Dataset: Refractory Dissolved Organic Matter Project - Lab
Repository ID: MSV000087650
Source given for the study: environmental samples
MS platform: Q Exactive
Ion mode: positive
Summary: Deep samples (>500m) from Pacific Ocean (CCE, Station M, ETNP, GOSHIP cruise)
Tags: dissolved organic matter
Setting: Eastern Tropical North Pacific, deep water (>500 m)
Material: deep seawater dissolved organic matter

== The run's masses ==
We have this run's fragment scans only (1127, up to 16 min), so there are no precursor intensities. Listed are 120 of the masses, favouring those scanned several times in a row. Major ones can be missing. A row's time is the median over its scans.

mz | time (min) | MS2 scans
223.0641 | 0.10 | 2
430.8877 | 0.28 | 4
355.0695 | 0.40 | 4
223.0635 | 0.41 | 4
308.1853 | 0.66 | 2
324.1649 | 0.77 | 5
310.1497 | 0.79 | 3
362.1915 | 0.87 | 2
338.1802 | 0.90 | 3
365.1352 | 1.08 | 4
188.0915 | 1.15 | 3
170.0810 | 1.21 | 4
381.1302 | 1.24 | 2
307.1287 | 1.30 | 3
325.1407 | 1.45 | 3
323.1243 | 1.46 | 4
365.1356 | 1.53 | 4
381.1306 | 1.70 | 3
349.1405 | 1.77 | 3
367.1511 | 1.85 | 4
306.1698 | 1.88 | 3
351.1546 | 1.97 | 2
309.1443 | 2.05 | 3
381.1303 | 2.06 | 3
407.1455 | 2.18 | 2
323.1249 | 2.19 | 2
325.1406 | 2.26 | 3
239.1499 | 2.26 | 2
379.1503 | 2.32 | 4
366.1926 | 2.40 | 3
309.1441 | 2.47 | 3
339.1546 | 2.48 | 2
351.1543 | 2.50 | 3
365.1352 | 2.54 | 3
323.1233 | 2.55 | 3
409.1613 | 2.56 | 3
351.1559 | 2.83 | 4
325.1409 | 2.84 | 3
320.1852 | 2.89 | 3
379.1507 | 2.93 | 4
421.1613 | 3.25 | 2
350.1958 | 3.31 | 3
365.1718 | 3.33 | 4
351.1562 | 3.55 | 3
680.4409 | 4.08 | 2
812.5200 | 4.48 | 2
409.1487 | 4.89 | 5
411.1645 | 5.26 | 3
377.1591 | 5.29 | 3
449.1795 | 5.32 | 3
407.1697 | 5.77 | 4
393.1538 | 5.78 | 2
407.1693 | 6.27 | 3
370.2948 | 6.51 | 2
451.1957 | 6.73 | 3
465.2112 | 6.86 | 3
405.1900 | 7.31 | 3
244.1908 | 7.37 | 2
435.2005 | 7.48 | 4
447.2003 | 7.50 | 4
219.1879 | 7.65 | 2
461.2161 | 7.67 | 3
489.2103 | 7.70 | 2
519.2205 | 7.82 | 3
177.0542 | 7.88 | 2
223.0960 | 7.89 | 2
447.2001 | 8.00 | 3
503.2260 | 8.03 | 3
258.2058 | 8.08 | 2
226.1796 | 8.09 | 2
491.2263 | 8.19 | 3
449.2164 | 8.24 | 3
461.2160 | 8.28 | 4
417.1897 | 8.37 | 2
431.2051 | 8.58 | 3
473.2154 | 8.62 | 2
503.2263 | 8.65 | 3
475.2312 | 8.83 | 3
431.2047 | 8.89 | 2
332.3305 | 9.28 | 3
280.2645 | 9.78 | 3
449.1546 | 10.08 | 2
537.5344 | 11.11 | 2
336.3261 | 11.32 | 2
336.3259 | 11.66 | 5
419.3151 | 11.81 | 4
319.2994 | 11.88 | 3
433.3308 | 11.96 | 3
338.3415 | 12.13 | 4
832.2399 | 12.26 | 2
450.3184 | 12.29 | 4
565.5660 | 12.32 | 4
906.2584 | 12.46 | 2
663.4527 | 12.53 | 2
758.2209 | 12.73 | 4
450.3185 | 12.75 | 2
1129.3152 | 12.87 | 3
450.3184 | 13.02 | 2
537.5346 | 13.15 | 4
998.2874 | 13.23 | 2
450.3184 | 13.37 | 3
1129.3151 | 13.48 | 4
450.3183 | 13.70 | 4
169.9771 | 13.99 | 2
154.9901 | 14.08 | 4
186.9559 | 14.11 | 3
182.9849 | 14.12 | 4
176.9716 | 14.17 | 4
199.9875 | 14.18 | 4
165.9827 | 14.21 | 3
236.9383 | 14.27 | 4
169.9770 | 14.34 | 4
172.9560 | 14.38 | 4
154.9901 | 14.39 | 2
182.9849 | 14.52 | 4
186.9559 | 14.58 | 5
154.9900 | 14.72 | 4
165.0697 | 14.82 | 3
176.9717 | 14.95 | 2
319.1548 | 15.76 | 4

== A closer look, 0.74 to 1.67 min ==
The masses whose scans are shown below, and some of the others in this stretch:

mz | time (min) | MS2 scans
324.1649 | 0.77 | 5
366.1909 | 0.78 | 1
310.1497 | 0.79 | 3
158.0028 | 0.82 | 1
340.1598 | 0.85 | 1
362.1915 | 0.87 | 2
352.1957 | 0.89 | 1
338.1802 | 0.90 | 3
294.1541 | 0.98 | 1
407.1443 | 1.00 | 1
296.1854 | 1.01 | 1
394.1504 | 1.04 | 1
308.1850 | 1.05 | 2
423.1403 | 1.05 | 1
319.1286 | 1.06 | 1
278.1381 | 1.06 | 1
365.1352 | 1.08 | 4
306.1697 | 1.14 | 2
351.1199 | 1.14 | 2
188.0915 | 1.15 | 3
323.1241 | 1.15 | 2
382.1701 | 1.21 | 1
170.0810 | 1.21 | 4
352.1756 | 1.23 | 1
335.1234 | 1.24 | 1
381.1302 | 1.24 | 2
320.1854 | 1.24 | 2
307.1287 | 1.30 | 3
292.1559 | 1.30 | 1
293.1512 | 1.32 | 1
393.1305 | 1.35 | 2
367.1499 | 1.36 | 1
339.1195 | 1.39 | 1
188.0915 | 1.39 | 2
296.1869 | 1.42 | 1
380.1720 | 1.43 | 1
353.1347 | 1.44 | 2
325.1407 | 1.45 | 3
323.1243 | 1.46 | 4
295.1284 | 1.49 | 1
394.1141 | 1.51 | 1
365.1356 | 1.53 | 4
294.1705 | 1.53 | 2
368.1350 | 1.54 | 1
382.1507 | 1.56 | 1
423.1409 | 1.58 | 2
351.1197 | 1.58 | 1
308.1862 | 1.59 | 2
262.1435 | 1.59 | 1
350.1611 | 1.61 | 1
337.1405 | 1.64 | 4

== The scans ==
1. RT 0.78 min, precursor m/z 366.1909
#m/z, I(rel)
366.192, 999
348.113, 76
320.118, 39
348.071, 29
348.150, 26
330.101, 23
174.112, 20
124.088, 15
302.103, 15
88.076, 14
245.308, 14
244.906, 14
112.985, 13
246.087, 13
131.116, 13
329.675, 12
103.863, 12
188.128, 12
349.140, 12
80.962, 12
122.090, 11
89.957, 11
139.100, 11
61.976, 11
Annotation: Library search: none. Formula: undetermined. Low-mass fragments fit 174.112 C8H16NO3+, 88.076 C4H10NO+.

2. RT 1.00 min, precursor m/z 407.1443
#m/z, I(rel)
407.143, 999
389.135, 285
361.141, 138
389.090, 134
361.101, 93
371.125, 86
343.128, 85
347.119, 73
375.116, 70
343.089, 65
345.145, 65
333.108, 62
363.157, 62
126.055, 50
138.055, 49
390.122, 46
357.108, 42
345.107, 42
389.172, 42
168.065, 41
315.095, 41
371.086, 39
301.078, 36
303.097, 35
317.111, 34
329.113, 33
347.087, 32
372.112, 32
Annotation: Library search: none. Formula: undetermined. Precursor loses CH4O to 375.116, C2H6O to 361.101, CH2O2 + H2O to 343.128. Low-mass fragments fit 168.065 C8H10NO3+, 138.055 C7H8NO2+, 126.055 C6H8NO2+.

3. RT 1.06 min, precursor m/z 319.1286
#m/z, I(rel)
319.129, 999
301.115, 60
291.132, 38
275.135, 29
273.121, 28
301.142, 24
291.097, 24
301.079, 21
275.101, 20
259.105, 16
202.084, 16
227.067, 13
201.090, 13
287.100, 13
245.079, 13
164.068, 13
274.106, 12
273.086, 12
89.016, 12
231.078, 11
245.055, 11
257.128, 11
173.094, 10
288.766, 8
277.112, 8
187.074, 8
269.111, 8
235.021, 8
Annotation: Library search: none. Formula: undetermined. Precursor loses CO to 291.132, C2H4 to 291.097, CH3NO to 274.106, CH2O2 to 273.121.

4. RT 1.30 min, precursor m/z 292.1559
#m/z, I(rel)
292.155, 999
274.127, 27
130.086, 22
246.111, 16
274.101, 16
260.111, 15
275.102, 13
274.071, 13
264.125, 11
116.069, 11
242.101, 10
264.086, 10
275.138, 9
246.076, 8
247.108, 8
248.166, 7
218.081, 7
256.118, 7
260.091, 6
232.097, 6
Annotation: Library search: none. Formula: undetermined. Precursor loses C2H4 to 264.125, CO2 to 248.166. Low-mass fragments fit 130.086 C6H12NO2+.

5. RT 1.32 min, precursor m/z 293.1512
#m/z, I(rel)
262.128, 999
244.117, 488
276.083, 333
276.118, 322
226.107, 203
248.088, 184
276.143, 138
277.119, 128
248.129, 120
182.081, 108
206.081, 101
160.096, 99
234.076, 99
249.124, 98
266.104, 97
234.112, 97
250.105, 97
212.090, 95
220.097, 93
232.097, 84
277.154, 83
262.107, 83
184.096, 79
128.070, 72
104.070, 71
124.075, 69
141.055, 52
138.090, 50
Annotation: Probably not a sample metabolite as such: calcium adduct ion, CaC12H26N2O2Na+. (p = 0.54)

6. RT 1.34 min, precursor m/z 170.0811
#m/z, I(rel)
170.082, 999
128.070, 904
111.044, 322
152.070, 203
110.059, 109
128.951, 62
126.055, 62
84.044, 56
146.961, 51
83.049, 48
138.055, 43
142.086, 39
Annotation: Composition C8H12NO3+; not identified further. (p = 1.00).
Peak formulas, by exact mass: 83.049 C5H7O+ (C3H5NO2 lost) | 84.044 C4H6NO+ (C4H6O2 lost) | 110.059 C6H8NO+ (C2H4O2 lost) | 111.044 C6H7O2+ (C2H5NO lost) | 126.055 C6H8NO2+ (C2H4O lost) | 128.070 C6H10NO2+ (C2H2O lost) | 138.055 C7H8NO2+ (CH4O lost) | 142.086 C7H12NO2+ (CO lost) | 152.070 C8H10NO2+ (H2O lost) | 170.082 C8H12NO3+ (precursor)

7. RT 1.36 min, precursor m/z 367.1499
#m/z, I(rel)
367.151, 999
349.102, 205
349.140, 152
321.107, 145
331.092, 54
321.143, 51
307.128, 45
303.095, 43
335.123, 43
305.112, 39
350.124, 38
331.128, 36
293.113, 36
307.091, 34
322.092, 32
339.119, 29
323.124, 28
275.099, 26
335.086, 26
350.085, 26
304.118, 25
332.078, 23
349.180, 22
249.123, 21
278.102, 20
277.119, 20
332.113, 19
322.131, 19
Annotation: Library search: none. Formula: undetermined. Precursor loses H2O to 349.140, CH2O2 to 321.143, C2H6O to 321.107, C2H4O2 to 307.128.

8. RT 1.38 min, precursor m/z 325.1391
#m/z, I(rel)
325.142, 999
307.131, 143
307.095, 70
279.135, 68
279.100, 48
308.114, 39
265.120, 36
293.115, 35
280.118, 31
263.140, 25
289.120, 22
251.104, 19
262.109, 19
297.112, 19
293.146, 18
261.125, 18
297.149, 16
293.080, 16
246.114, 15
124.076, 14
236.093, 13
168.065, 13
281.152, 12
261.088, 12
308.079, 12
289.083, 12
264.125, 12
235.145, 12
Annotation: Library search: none. Formula: undetermined. Precursor loses CH3NO to 280.118. Low-mass fragments fit 168.065 C8H10NO3+.

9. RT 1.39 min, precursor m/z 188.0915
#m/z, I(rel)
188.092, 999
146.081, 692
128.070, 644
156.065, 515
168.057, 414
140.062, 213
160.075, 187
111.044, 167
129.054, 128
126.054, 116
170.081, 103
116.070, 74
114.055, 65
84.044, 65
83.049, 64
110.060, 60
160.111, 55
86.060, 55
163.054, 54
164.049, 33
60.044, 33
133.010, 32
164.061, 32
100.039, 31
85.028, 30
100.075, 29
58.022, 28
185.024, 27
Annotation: Composition C8H14NO4+; not identified further. (p = 1.00).
Peak formulas, by exact mass: 60.044 C2H6NO+ | 83.049 C5H7O+ | 84.044 C4H6NO+ | 85.028 C4H5O2+ | 86.060 C4H8NO+ | 100.039 C4H6NO2+ (C4H8O2 lost) | 100.075 C5H10NO+ (C3H4O3 lost) | 110.060 C6H8NO+ (C2H6O3 lost) | 111.044 C6H7O2+ (C2H7NO2 lost) | 114.055 C5H8NO2+ (C3H6O2 lost) | 116.070 C5H10NO2+ (C3H4O2 lost) | 126.054 C6H8NO2+ (C2H6O2 lost) | 128.070 C6H10NO2+ (C2H4O2 lost) | 129.054 C6H9O3+ (C2H5NO lost) | 146.081 C6H12NO3+ (C2H2O lost) | 156.065 C7H10NO3+ (CH4O lost) | 170.081 C8H12NO3+ (H2O lost) | 188.092 C8H14NO4+ (precursor)

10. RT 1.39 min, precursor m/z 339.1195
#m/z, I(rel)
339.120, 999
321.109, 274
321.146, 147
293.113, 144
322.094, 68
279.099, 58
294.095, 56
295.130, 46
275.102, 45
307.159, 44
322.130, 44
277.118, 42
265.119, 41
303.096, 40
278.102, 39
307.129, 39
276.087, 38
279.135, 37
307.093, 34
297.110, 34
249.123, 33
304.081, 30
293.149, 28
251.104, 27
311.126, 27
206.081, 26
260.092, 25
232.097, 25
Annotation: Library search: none. Formula: undetermined. Precursor loses H2O to 321.109, CO2 to 295.130, CH2O2 to 293.113, CH2O2 + H2O to 275.102.

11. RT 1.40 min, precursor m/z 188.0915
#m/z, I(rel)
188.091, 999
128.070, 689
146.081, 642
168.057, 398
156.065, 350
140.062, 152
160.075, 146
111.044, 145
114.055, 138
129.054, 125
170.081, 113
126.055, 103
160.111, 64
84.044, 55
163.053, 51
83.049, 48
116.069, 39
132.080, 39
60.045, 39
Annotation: Composition C8H14NO4+; not identified further. (p = 1.00).
Peak formulas, by exact mass: 60.045 C2H6NO+ | 83.049 C5H7O+ | 84.044 C4H6NO+ | 111.044 C6H7O2+ (C2H7NO2 lost) | 114.055 C5H8NO2+ (C3H6O2 lost) | 116.069 C5H10NO2+ (C3H4O2 lost) | 126.055 C6H8NO2+ (C2H6O2 lost) | 128.070 C6H10NO2+ (C2H4O2 lost) | 129.054 C6H9O3+ (C2H5NO lost) | 146.081 C6H12NO3+ (C2H2O lost) | 156.065 C7H10NO3+ (CH4O lost) | 170.081 C8H12NO3+ (H2O lost) | 188.091 C8H14NO4+ (precursor)

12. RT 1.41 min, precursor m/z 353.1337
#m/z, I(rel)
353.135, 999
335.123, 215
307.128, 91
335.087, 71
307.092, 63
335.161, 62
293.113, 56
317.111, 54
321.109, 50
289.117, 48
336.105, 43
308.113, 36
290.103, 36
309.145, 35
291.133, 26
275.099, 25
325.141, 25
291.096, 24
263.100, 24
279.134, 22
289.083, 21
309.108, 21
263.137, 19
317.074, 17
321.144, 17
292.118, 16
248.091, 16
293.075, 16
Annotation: Tentative composition C16H21N2O7+. The call may need more than this one scan. (p = 0.58).
Peak formulas, by exact mass: 248.091 C13H14NO4+ | 263.137 C14H19N2O3+ (C2H2O4 lost) | 275.099 C11H17NO7+• | 289.117 C15H17N2O4+ (CH2O2 + H2O lost) | 291.096 C14H15N2O5+ (C2H6O2 lost) | 291.133 C15H19N2O4+ (CH2O3 lost) | 293.075 C13H13N2O6+ (C3H8O lost) | 293.113 C14H17N2O5+ (C2H4O2 lost) | 307.092 C14H15N2O6+ (C2H6O lost) | 307.128 C15H19N2O5+ (CH2O2 lost) | 309.108 C14H17N2O6+ (C2H4O lost) | 317.111 C16H17N2O5+ (2 H2O lost) | 335.123 C16H19N2O6+ (H2O lost) | 336.105 C16H18NO7+ (NH3 lost) | 353.135 C16H21N2O7+ (precursor)

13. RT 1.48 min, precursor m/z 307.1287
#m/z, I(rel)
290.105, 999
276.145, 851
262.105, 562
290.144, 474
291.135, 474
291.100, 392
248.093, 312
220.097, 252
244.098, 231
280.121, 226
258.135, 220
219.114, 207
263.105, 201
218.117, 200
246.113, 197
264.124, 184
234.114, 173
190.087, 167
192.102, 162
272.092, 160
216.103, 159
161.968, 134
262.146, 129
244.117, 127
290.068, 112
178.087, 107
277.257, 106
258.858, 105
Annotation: Tentative composition C15H19N2O5+. A better scan would help confirm this.

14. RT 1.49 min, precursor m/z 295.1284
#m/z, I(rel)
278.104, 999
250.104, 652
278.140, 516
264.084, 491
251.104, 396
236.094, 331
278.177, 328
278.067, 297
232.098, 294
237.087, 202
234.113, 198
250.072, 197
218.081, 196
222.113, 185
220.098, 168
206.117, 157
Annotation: Tentative composition C14H19N2O5+.

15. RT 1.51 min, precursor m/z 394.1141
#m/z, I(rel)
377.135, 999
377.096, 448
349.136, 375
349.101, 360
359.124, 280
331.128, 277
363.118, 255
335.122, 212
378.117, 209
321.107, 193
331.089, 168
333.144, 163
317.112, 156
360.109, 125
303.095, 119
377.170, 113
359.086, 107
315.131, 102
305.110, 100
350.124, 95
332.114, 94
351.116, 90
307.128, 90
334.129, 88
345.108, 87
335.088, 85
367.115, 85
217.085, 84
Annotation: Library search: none. Formula: undetermined.

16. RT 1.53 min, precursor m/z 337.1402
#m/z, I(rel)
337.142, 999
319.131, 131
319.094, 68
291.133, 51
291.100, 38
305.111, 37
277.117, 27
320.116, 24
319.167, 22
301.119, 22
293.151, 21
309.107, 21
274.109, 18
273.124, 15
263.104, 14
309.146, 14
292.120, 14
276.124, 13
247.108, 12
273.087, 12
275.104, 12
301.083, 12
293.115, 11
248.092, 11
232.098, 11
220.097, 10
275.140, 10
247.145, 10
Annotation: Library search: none. Formula: undetermined. Precursor loses CO to 309.146, 2 H2O to 301.119, CO2 to 293.151, CH2O2 + H2O to 273.124.

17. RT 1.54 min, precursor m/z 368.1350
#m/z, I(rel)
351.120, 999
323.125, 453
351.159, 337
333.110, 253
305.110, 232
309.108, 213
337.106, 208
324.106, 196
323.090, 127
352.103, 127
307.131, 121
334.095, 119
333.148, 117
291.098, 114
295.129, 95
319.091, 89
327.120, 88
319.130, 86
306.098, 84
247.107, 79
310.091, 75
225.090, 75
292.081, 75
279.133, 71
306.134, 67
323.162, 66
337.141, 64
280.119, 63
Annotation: Likely metal adduct ion. (p = 0.70)

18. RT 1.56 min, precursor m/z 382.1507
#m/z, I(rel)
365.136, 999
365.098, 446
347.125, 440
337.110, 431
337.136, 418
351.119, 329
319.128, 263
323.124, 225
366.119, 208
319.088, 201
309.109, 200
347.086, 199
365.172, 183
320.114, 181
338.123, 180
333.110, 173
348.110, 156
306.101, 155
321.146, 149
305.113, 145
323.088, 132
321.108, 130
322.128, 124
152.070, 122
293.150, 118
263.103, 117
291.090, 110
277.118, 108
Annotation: Likely metal adduct ion. (p = 0.73)

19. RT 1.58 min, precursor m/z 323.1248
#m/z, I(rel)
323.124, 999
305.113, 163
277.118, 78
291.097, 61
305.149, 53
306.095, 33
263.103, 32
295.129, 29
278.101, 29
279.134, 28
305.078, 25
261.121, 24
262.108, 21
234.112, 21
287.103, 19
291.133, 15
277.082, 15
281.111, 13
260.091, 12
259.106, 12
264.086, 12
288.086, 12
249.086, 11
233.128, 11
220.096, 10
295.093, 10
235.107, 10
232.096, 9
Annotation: Composition C15H19N2O6+; not identified further. (p = 0.99).
Peak formulas, by exact mass: 220.096 C12H14NO3+ | 232.096 C13H14NO3+ (C2H5NO3 lost) | 233.128 C13H17N2O2+ (C2H2O4 lost) | 234.112 C13H16NO3+ (C2H3NO3 lost) | 235.107 C12H15N2O3+ (C3H4O3 lost) | 249.086 C12H13N2O4+ (C3H6O2 lost) | 260.091 C14H14NO4+ (CH5NO2 lost) | 263.103 C13H15N2O4+ (C2H4O2 lost) | 264.086 C13H14NO5+ (C2H5NO lost) | 277.118 C14H17N2O4+ (CH2O2 lost) | 278.101 C14H16NO5+ (CH3NO lost) | 288.086 C15H14NO5+ (H2O + NH3 lost) | 291.097 C14H15N2O5+ (CH4O lost) | 295.129 C14H19N2O5+ (CO lost) | 305.113 C15H17N2O5+ (H2O lost) | 306.095 C15H16NO6+ (NH3 lost) | 323.124 C15H19N2O6+ (precursor)

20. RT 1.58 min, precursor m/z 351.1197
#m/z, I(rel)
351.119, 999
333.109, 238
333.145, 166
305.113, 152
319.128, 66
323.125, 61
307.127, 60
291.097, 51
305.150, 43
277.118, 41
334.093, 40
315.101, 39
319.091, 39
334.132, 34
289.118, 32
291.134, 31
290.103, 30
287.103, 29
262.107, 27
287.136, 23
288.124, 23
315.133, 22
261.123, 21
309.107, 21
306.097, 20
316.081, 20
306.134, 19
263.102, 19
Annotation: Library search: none. Formula: undetermined. Precursor loses H2O to 333.109, CO to 323.125, CH2O2 to 305.113, C2H4O2 to 291.097.

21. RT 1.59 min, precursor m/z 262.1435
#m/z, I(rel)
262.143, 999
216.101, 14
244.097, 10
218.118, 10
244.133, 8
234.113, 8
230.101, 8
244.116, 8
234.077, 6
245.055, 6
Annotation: Composition C15H20NO3+; not identified further. A better scan would help confirm this.

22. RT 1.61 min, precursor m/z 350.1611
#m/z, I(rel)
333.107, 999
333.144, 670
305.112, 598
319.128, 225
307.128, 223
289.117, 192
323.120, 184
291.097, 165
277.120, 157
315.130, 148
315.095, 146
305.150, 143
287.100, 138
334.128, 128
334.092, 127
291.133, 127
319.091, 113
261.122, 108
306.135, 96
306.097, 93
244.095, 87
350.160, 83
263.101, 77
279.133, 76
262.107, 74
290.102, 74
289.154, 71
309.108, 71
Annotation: Likely metal adduct ion. (p = 0.85)

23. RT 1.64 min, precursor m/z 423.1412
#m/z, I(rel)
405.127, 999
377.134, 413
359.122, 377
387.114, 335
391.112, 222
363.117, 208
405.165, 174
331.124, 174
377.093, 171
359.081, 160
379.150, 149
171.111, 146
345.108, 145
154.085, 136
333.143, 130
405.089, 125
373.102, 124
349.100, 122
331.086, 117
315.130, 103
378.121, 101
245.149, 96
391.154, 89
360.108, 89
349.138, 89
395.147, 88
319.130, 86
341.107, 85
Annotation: Tentative composition C22H24NaO7+. A better scan would help confirm this.

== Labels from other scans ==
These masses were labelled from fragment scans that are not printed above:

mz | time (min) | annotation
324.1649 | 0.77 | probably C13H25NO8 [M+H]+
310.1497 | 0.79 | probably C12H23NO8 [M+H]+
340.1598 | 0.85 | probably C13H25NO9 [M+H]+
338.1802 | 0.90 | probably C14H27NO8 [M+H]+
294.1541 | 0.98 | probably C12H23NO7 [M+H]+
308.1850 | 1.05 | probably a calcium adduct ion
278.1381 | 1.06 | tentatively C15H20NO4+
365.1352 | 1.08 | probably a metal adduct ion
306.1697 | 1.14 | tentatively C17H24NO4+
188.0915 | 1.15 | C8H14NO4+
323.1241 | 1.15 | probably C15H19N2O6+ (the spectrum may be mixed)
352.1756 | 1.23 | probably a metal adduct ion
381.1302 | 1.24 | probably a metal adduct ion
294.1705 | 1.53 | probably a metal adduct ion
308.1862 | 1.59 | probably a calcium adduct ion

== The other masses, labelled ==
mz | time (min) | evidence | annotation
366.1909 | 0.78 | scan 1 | unknown
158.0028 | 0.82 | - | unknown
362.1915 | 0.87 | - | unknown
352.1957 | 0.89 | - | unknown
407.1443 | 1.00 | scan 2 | unknown
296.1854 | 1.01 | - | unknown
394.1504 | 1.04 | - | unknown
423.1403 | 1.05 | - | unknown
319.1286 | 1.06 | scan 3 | unknown
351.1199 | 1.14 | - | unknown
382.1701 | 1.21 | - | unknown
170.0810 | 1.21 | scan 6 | C8H12NO3+
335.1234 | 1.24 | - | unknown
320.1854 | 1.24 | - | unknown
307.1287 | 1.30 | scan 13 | tentatively C15H19N2O5+
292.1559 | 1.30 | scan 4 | unknown
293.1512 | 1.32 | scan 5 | probably a calcium adduct ion
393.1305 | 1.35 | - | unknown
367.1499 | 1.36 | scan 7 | unknown
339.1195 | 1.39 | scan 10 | unknown
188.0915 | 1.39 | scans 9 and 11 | C8H14NO4+
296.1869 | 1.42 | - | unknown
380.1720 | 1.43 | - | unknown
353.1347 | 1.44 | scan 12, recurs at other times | tentatively C16H21N2O7+ (perhaps background, or a peak's tail)
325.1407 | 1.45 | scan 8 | unknown
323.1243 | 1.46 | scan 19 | C15H19N2O6+
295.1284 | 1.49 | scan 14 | tentatively C14H19N2O5+
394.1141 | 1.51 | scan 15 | unknown
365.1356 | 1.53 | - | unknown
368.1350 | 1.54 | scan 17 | probably a metal adduct ion
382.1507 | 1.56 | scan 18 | probably a metal adduct ion
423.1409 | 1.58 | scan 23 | tentatively C22H24NaO7+
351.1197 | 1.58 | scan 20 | unknown
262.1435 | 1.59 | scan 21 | probably C15H20NO3+
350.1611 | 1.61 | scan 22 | probably a metal adduct ion
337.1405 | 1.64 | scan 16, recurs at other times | unknown (perhaps background, or a peak's tail)